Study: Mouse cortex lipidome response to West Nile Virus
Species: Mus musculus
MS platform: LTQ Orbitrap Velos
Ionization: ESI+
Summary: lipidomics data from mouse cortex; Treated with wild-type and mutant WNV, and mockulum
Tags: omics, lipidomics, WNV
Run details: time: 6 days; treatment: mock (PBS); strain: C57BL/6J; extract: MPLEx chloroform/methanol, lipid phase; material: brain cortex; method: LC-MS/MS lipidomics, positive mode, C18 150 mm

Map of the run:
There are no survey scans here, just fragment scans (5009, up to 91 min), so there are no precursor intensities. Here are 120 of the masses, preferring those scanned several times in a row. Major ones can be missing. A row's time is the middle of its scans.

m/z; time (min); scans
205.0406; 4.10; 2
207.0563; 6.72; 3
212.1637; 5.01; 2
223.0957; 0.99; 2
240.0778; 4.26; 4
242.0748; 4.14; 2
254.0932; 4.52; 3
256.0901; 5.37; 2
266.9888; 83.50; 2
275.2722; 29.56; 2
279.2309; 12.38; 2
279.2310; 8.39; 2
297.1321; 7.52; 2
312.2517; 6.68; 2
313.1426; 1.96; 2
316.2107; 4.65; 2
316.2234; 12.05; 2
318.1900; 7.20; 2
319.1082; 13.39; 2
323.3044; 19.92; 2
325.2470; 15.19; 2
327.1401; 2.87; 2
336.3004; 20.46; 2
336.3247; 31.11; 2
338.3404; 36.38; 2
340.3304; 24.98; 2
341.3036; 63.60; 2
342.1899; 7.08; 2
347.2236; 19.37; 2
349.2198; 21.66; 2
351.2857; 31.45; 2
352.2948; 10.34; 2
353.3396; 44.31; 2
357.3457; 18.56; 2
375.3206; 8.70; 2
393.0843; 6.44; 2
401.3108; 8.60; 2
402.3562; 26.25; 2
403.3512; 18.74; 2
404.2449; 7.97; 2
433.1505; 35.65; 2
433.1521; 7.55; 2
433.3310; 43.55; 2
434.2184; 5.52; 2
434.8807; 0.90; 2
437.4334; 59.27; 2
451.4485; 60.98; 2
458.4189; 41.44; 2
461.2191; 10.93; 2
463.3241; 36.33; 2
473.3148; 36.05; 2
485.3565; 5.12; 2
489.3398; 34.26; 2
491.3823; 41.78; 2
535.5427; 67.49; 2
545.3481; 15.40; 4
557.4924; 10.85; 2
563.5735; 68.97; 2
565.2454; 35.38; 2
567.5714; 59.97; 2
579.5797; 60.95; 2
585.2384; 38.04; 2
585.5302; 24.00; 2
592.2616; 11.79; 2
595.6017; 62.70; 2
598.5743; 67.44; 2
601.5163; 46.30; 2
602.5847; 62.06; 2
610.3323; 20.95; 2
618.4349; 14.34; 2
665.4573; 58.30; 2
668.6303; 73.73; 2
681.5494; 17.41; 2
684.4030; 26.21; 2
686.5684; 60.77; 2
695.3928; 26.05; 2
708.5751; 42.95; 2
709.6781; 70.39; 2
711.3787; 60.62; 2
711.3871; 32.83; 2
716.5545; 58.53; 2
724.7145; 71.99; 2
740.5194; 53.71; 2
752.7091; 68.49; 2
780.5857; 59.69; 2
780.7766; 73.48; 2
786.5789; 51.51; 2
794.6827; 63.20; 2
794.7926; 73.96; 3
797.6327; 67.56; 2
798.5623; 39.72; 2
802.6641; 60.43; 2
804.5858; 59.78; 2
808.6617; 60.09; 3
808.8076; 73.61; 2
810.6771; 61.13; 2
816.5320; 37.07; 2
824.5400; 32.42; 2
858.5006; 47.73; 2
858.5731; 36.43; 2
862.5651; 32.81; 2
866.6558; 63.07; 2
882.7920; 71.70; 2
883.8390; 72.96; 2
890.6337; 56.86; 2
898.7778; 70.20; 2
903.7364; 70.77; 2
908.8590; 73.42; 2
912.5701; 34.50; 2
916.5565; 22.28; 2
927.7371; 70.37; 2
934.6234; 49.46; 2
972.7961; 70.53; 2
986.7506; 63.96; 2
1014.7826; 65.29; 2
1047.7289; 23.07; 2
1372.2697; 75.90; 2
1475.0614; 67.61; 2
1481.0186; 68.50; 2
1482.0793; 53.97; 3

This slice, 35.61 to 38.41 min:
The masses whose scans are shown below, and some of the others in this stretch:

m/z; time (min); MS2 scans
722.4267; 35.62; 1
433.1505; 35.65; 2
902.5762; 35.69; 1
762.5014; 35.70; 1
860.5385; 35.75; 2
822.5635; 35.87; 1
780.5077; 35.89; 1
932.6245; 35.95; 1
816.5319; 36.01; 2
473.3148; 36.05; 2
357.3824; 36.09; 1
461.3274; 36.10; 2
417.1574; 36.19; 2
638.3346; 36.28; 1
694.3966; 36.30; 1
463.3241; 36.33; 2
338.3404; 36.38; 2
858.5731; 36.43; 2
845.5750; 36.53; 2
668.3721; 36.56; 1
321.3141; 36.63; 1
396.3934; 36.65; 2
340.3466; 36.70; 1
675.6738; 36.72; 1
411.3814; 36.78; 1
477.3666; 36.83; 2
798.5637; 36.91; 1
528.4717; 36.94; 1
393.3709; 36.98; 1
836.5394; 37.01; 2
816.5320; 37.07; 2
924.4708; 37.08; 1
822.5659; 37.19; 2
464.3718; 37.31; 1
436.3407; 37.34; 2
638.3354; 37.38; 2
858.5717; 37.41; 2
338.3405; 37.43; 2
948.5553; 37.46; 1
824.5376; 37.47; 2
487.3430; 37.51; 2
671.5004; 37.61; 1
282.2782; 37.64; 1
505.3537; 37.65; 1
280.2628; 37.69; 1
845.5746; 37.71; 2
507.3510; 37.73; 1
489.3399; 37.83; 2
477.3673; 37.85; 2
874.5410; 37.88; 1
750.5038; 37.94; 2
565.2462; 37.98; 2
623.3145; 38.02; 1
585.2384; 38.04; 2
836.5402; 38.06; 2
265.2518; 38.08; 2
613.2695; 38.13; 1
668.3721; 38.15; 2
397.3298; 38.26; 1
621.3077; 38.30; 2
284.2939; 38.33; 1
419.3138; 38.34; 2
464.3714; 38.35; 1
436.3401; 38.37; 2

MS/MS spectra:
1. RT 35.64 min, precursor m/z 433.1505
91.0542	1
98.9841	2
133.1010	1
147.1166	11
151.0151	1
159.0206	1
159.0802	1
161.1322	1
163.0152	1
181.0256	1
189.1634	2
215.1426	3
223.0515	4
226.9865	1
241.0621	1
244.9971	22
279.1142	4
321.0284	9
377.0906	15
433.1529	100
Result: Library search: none. No formula scored well. Low-mass fragments fit 161.1322 C12H17+, 147.1166 C11H15+.

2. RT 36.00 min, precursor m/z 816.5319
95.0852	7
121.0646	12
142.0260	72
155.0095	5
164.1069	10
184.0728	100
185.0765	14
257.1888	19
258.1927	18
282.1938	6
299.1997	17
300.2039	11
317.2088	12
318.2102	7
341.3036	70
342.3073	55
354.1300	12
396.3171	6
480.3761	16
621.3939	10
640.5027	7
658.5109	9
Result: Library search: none. No formula scored well. Low-mass fragments fit 164.1069 C10H14NO+, 121.0646 C8H9O+, 95.0852 C7H11+.

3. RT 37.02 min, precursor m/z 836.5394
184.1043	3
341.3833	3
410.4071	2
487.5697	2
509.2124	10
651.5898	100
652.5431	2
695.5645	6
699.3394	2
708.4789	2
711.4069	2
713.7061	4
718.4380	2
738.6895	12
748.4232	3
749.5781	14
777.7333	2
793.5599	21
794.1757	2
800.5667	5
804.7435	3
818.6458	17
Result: Composition C46H79NO10P+; not identified further. A better scan would help confirm this.

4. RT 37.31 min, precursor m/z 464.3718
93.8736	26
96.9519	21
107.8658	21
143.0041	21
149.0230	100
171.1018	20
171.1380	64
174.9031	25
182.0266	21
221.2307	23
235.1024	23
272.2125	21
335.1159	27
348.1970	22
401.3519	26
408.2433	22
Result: Composition C28H50NO4+; not identified further.

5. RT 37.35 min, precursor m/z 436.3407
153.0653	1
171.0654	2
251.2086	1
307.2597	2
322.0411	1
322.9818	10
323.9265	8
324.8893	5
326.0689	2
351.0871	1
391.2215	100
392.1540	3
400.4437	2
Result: Best ion formula, uncertain: C26H46NO4+. A better scan would help confirm this. Some main peaks are unassigned, so the spectrum may be mixed.

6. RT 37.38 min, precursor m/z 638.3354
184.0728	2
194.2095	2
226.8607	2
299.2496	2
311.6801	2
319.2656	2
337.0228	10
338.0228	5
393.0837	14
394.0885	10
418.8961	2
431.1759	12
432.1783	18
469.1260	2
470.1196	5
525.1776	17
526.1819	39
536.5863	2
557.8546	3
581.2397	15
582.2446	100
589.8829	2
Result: Best ion formula, uncertain: C33H54NO7P2+. Another ion of the same compound would help confirm this. Some main peaks are unassigned, so the spectrum may be mixed.

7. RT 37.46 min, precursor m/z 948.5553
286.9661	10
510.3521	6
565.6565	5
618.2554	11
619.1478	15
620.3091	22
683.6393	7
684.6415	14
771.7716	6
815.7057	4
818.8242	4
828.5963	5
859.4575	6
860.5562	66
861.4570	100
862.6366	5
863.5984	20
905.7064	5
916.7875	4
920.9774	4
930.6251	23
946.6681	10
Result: Best ion formula, uncertain: C51H83NO13P+. Another ion of the same compound would help confirm this.

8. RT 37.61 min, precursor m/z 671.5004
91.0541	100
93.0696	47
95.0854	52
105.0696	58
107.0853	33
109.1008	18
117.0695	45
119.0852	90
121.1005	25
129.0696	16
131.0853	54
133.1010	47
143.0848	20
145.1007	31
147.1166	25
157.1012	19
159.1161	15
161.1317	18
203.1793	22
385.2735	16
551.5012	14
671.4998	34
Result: Best ion formula, uncertain: C45H67O4+.
Fragment ions: m/z 91.0541 C7H7+; m/z 93.0696 C7H9+; m/z 95.0854 C7H11+; m/z 105.0696 C8H9+; m/z 107.0853 C8H11+; m/z 109.1008 C8H13+; m/z 117.0695 C9H9+; m/z 119.0852 C9H11+; m/z 121.1005 C9H13+; m/z 129.0696 C10H9+; m/z 131.0853 C10H11+; m/z 133.1010 C10H13+; m/z 143.0848 C11H11+; m/z 145.1007 C11H13+; m/z 147.1166 C11H15+; m/z 157.1012 C12H13+; m/z 159.1161 C12H15+; m/z 161.1317 C12H17+; m/z 203.1793 C15H23+; m/z 385.2735 C25H37O3+; m/z 671.4998 precursor

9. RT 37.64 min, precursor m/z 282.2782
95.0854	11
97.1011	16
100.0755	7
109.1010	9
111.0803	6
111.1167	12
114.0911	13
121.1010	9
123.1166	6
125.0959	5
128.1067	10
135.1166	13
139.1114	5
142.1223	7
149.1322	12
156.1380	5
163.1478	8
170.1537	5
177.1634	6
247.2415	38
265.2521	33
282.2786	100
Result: A weak lead: FA 18:1 amide, C18H35NO, [M+H]+.
Fragment ions: m/z 95.0854 C7H11+ loss of C11H25NO; m/z 97.1011 C7H13+ loss of C11H23NO; m/z 100.0755 C5H10NO+ loss of C13H26; m/z 109.1010 C8H13+ loss of C10H23NO; m/z 111.0803 C7H11O+ loss of C11H25N; m/z 111.1167 C8H15+ loss of C10H21NO; m/z 114.0911 C6H12NO+ loss of C12H24; m/z 121.1010 C9H13+; m/z 123.1166 C9H15+ loss of C9H21NO; m/z 125.0959 C8H13O+ loss of C10H23N; m/z 128.1067 C7H14NO+ loss of C11H22; m/z 135.1166 C10H15+; m/z 139.1114 C9H15O+ loss of C9H21N; m/z 142.1223 C8H16NO+ loss of C10H20; m/z 149.1322 C11H17+; m/z 156.1380 C9H18NO+ loss of C9H18; m/z 170.1537 C10H20NO+ loss of C8H16; m/z 247.2415 C18H31+ loss of H2O + NH3; m/z 265.2521 C18H33O+ loss of NH3; m/z 282.2786 precursor

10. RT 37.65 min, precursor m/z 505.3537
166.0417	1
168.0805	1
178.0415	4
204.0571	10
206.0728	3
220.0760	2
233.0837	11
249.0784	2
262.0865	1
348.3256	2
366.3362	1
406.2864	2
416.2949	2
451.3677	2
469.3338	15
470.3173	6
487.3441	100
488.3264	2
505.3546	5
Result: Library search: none. Candidate ion formulas, none certain: C30H50ClN2O2+ 0.26. Mass differences fit H2O to 487.3441, 2 H2O to 469.3338.

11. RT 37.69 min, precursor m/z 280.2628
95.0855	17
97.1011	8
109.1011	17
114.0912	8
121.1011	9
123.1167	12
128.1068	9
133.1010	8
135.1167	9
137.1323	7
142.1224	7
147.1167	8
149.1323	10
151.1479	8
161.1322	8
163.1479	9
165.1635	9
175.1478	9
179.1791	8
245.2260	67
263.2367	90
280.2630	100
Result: Composition C18H34NO+; not identified further.
Fragment ions: m/z 95.0855 C7H11+ loss of C11H23NO; m/z 97.1011 C7H13+ loss of C11H21NO; m/z 109.1011 C8H13+ loss of C10H21NO; m/z 114.0912 C6H12NO+ loss of C12H22; m/z 121.1011 C9H13+ loss of C9H21NO; m/z 123.1167 C9H15+ loss of C9H19NO; m/z 128.1068 C7H14NO+ loss of C11H20; m/z 133.1010 C10H13+; m/z 135.1167 C10H15+ loss of C8H19NO; m/z 137.1323 C10H17+ loss of C8H17NO; m/z 142.1224 C8H16NO+ loss of C10H18; m/z 147.1167 C11H15+; m/z 149.1323 C11H17+ loss of C7H17NO; m/z 151.1479 C11H19+ loss of C7H15NO; m/z 163.1479 C12H19+ loss of C6H15NO; m/z 165.1635 C12H21+ loss of C6H13NO; m/z 179.1791 C13H23+ loss of C5H11NO; m/z 245.2260 C18H29+ loss of H2O + NH3; m/z 263.2367 C18H31O+ loss of NH3; m/z 280.2630 precursor

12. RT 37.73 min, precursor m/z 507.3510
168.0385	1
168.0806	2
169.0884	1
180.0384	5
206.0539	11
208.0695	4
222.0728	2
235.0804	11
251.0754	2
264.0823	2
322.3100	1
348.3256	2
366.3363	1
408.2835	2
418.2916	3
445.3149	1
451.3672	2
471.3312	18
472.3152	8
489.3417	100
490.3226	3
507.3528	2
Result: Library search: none. No formula scored well. Mass differences fit H2O to 489.3417, 2 H2O to 471.3312.

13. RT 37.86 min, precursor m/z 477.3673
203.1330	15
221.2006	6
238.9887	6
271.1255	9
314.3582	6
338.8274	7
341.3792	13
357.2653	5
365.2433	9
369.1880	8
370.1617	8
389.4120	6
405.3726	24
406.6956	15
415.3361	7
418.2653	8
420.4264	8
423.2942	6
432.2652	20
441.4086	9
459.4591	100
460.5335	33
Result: Best ion formula, uncertain: C28H49N2O4+. A better scan would help confirm this.

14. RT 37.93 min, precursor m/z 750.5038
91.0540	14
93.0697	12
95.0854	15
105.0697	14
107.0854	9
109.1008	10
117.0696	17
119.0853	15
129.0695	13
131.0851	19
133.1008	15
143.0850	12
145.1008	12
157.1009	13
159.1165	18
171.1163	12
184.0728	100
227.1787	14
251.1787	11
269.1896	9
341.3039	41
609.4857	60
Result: Composition C42H73NO8P+; not identified further. Likely class: Glycerophospholipids.
Fragment ions: m/z 91.0540 C7H7+; m/z 93.0697 C7H9+; m/z 95.0854 C7H11+; m/z 105.0697 C8H9+; m/z 107.0854 C8H11+; m/z 109.1008 C8H13+; m/z 117.0696 C9H9+; m/z 119.0853 C9H11+; m/z 129.0695 C10H9+; m/z 131.0851 C10H11+; m/z 133.1008 C10H13+; m/z 143.0850 C11H11+; m/z 145.1008 C11H13+; m/z 157.1009 C12H13+; m/z 159.1165 C12H15+; m/z 171.1163 C13H15+; m/z 184.0728 C5H15NO4P+; m/z 227.1787 C17H23+; m/z 251.1787 C19H23+; m/z 269.1896 C19H25O+; m/z 341.3039 C21H41O3+; m/z 609.4857 C40H65O4+ loss of C2H8NO4P

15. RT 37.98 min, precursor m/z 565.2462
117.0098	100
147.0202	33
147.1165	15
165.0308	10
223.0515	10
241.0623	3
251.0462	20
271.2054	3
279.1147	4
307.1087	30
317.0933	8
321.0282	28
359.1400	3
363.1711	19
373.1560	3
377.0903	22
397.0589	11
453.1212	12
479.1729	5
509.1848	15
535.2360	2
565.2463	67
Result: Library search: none. No formula scored well. Mass differences fit C4H8 to 509.1848. Low-mass fragments fit 147.1165 C11H15+.

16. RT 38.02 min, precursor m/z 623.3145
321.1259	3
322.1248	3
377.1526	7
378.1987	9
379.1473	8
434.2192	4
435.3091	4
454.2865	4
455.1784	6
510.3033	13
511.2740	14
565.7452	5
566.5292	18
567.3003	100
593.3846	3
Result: Best ion formula, uncertain: C33H51O7P2+. The selected precursor is its M+2 isotope peak.

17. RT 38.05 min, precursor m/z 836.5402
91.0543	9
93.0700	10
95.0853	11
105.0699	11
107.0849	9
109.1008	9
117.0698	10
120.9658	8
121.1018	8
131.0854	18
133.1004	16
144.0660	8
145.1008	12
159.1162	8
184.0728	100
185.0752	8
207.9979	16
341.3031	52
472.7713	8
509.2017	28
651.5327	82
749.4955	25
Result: Level 3: PS 40:6 | C46H78NO10P | [M+H]+.
Fragment ions: m/z 91.0543 C7H7+; m/z 93.0700 C7H9+; m/z 95.0853 C7H11+; m/z 105.0699 C8H9+; m/z 107.0849 C8H11+; m/z 109.1008 C8H13+; m/z 117.0698 C9H9+; m/z 121.1018 C9H13+; m/z 131.0854 C10H11+; m/z 133.1004 C10H13+; m/z 144.0660 C6H10NO3+; m/z 145.1008 C11H13+; m/z 159.1162 C12H15+; m/z 341.3031 C21H41O3+

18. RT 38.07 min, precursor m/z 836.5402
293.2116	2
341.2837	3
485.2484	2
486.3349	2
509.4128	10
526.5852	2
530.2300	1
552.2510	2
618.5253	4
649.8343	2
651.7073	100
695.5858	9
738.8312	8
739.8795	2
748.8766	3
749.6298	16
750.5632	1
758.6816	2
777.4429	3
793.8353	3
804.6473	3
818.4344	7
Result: Composition C46H79NO10P+; not identified further. A better scan would help confirm this. Some main peaks are unassigned, so the spectrum may be mixed.

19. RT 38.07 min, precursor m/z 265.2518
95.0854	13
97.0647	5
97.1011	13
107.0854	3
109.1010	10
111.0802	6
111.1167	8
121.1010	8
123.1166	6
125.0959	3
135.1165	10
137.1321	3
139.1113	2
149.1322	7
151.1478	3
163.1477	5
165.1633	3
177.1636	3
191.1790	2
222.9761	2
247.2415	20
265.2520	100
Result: Composition C18H33O+; not identified further.
Fragment ions: m/z 95.0854 C7H11+ loss of C11H22O; m/z 97.0647 C6H9O+ loss of C12H24; m/z 97.1011 C7H13+ loss of C11H20O; m/z 107.0854 C8H11+ loss of C10H22O; m/z 109.1010 C8H13+ loss of C10H20O; m/z 111.0802 C7H11O+ loss of C11H22; m/z 111.1167 C8H15+ loss of C10H18O; m/z 121.1010 C9H13+ loss of C9H20O; m/z 123.1166 C9H15+ loss of C9H18O; m/z 125.0959 C8H13O+ loss of C10H20; m/z 135.1165 C10H15+ loss of C8H18O; m/z 137.1321 C10H17+ loss of C8H16O; m/z 139.1113 C9H15O+ loss of C9H18; m/z 149.1322 C11H17+ loss of C7H16O; m/z 151.1478 C11H19+ loss of C7H14O; m/z 163.1477 C12H19+ loss of C6H14O; m/z 165.1633 C12H21+ loss of C6H12O; m/z 177.1636 C13H21+ loss of C5H12O; m/z 191.1790 C14H23+ loss of C4H10O; m/z 247.2415 C18H31+ loss of H2O; m/z 265.2520 precursor

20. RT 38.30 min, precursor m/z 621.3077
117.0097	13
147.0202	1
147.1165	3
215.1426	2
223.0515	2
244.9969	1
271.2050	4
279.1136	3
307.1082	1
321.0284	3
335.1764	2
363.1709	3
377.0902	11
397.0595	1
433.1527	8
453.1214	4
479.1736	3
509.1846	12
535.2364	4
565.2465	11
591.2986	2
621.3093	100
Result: Tentatively CC(C)(C)c1ccc(OP2OCC3(CO2)COP(=O)(Oc2ccc(C(C)(C)C)cc2C(C)(C)C)OC3)c(C(C)(C)C)c1 (C33H50O7P2, [M+H]+).
Ranked candidates for C33H50O7P2 [M+H]+: CC(C)(C)c1ccc(OP2OCC3(CO2)COP(=O)(Oc2ccc(C(C)(C)C)cc2C(C)(C)C)OC3)c(C(C)(C)C)c1 (55%); none of these (45%)
Fragment ions: m/z 147.0202 C5H8O3P+; m/z 147.1165 C11H15+; m/z 215.1426 C15H19O+; m/z 223.0515 C11H12O3P+; m/z 244.9969 C5H11O7P2+; m/z 271.2050 C19H27O+; m/z 279.1136 C15H20O3P+; m/z 307.1082 C16H20O4P+; m/z 321.0284 C11H15O7P2+; m/z 335.1764 C19H28O3P+; m/z 363.1709 C20H28O4P+; m/z 377.0902 C15H23O7P2+; m/z 397.0595 C17H19O7P2+; m/z 433.1527 C19H31O7P2+ loss of C14H20; m/z 453.1214 C21H27O7P2+ loss of C12H24; m/z 479.1736 C24H33O6P2+ loss of C9H18O; m/z 509.1846 C25H35O7P2+ loss of C8H16; m/z 535.2364 C28H41O6P2+ loss of C5H10O; m/z 565.2465 C29H43O7P2+ loss of C4H8; m/z 591.2986 C32H49O6P2+ loss of CH2O; m/z 621.3093 precursor

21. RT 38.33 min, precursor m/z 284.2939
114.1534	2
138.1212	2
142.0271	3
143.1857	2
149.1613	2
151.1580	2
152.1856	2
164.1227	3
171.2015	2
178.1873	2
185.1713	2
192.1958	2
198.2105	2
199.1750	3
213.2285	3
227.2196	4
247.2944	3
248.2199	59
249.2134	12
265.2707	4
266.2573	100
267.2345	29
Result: Best ion formula, uncertain: C18H38NO+. Some main peaks are unassigned, so the spectrum may be mixed.

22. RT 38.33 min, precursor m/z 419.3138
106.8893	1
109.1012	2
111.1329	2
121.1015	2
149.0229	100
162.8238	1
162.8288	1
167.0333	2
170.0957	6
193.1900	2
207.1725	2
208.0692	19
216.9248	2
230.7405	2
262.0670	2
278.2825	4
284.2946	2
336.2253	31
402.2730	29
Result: Ion C26H43O4+, likely [M+H]+ of C26H42O4; structure open.
Fragment ions: m/z 149.0229 C8H5O3+

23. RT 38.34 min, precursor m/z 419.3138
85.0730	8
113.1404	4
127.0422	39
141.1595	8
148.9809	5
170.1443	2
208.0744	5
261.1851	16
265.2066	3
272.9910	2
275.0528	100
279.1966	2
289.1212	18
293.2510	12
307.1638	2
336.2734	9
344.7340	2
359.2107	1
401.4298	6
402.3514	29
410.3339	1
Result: Composition C26H43O4+; not identified further. A better scan would help confirm this. Some main peaks are unassigned, so the spectrum may be mixed.

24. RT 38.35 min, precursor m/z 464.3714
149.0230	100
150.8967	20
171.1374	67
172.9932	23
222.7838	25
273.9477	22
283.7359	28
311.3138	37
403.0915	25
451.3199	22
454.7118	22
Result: Ion C28H50NO4+, likely [M+NH4]+ of C28H46O4; structure open.

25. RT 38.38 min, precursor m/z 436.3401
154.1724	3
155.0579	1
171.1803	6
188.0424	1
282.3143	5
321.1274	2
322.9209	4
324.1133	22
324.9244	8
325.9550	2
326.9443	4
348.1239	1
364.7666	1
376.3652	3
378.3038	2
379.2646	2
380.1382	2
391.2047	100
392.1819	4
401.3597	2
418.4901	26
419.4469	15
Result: Best ion formula, uncertain: C26H46NO4+. A better scan would help confirm this. Some main peaks are unassigned, so the spectrum may be mixed.

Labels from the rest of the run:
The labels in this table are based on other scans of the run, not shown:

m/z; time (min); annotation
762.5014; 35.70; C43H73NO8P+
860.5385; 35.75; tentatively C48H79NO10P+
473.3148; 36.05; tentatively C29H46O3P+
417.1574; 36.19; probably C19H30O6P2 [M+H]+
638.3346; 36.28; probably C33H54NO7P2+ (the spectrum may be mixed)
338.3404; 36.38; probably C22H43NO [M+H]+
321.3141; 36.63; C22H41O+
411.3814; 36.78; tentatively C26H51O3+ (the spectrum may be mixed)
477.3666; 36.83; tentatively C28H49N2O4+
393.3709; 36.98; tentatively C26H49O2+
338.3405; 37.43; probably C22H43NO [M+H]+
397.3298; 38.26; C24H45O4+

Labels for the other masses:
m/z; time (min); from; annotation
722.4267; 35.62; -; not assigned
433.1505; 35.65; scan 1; not assigned
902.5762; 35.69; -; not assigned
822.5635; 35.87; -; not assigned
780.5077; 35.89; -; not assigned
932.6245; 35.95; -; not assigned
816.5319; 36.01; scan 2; not assigned
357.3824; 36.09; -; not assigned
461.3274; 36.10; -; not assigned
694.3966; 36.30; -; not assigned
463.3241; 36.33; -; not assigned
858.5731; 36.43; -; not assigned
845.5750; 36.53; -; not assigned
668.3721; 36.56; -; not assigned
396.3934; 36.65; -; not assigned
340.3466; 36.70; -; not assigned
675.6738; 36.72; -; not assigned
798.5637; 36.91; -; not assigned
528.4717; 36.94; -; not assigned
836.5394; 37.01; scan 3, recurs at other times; probably C46H79NO10P+ (perhaps background, or a peak's tail)
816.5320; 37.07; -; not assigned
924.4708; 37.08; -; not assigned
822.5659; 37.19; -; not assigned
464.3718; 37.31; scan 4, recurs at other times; probably C28H50NO4+ (perhaps background, or a peak's tail)
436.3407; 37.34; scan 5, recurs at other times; tentatively C26H46NO4+ (the spectrum may be mixed) (perhaps background, or a peak's tail)
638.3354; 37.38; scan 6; tentatively C33H54NO7P2+ (the spectrum may be mixed)
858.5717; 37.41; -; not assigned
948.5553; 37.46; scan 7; tentatively C51H83NO13P+
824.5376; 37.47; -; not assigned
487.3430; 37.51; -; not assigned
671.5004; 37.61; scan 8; tentatively C45H67O4+
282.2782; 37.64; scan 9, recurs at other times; tentatively FA 18:1 amide, C18H35NO [M+H]+, usually a lab contaminant (perhaps background, or a peak's tail)
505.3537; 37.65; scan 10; not assigned
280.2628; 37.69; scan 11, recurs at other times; C18H34NO+ (perhaps background, or a peak's tail)
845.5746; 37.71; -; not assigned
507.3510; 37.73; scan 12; not assigned
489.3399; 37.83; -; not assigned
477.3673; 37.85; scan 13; tentatively C28H49N2O4+
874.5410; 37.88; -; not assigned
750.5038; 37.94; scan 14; C42H73NO8P+
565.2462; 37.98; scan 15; not assigned
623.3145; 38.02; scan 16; perhaps an isotope peak of C33H51O7P2+
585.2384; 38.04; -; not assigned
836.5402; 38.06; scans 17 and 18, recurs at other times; PS 40:6, C46H78NO10P [M+H]+ (perhaps background, or a peak's tail)
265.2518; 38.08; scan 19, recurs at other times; C18H33O+ (perhaps background, or a peak's tail)
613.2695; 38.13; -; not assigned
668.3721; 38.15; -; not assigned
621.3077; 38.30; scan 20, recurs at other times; tentatively CC(C)(C)c1ccc(OP2OCC3(CO2)COP(=O)(Oc2ccc(C(C)(C)C)cc2C(C)(C)C)OC3)c(C(C)(C)C)c1, C33H50O7P2 [M+H]+, usually a lab contaminant (perhaps background, or a peak's tail)
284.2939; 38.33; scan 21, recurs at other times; tentatively C18H38NO+ (the spectrum may be mixed) (perhaps background, or a peak's tail)
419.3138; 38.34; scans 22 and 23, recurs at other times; probably C26H42O4 [M+H]+ (perhaps background, or a peak's tail)
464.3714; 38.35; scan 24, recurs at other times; probably C28H46O4 [M+NH4]+ (perhaps background, or a peak's tail)
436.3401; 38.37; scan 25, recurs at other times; tentatively C26H46NO4+ (the spectrum may be mixed) (perhaps background, or a peak's tail)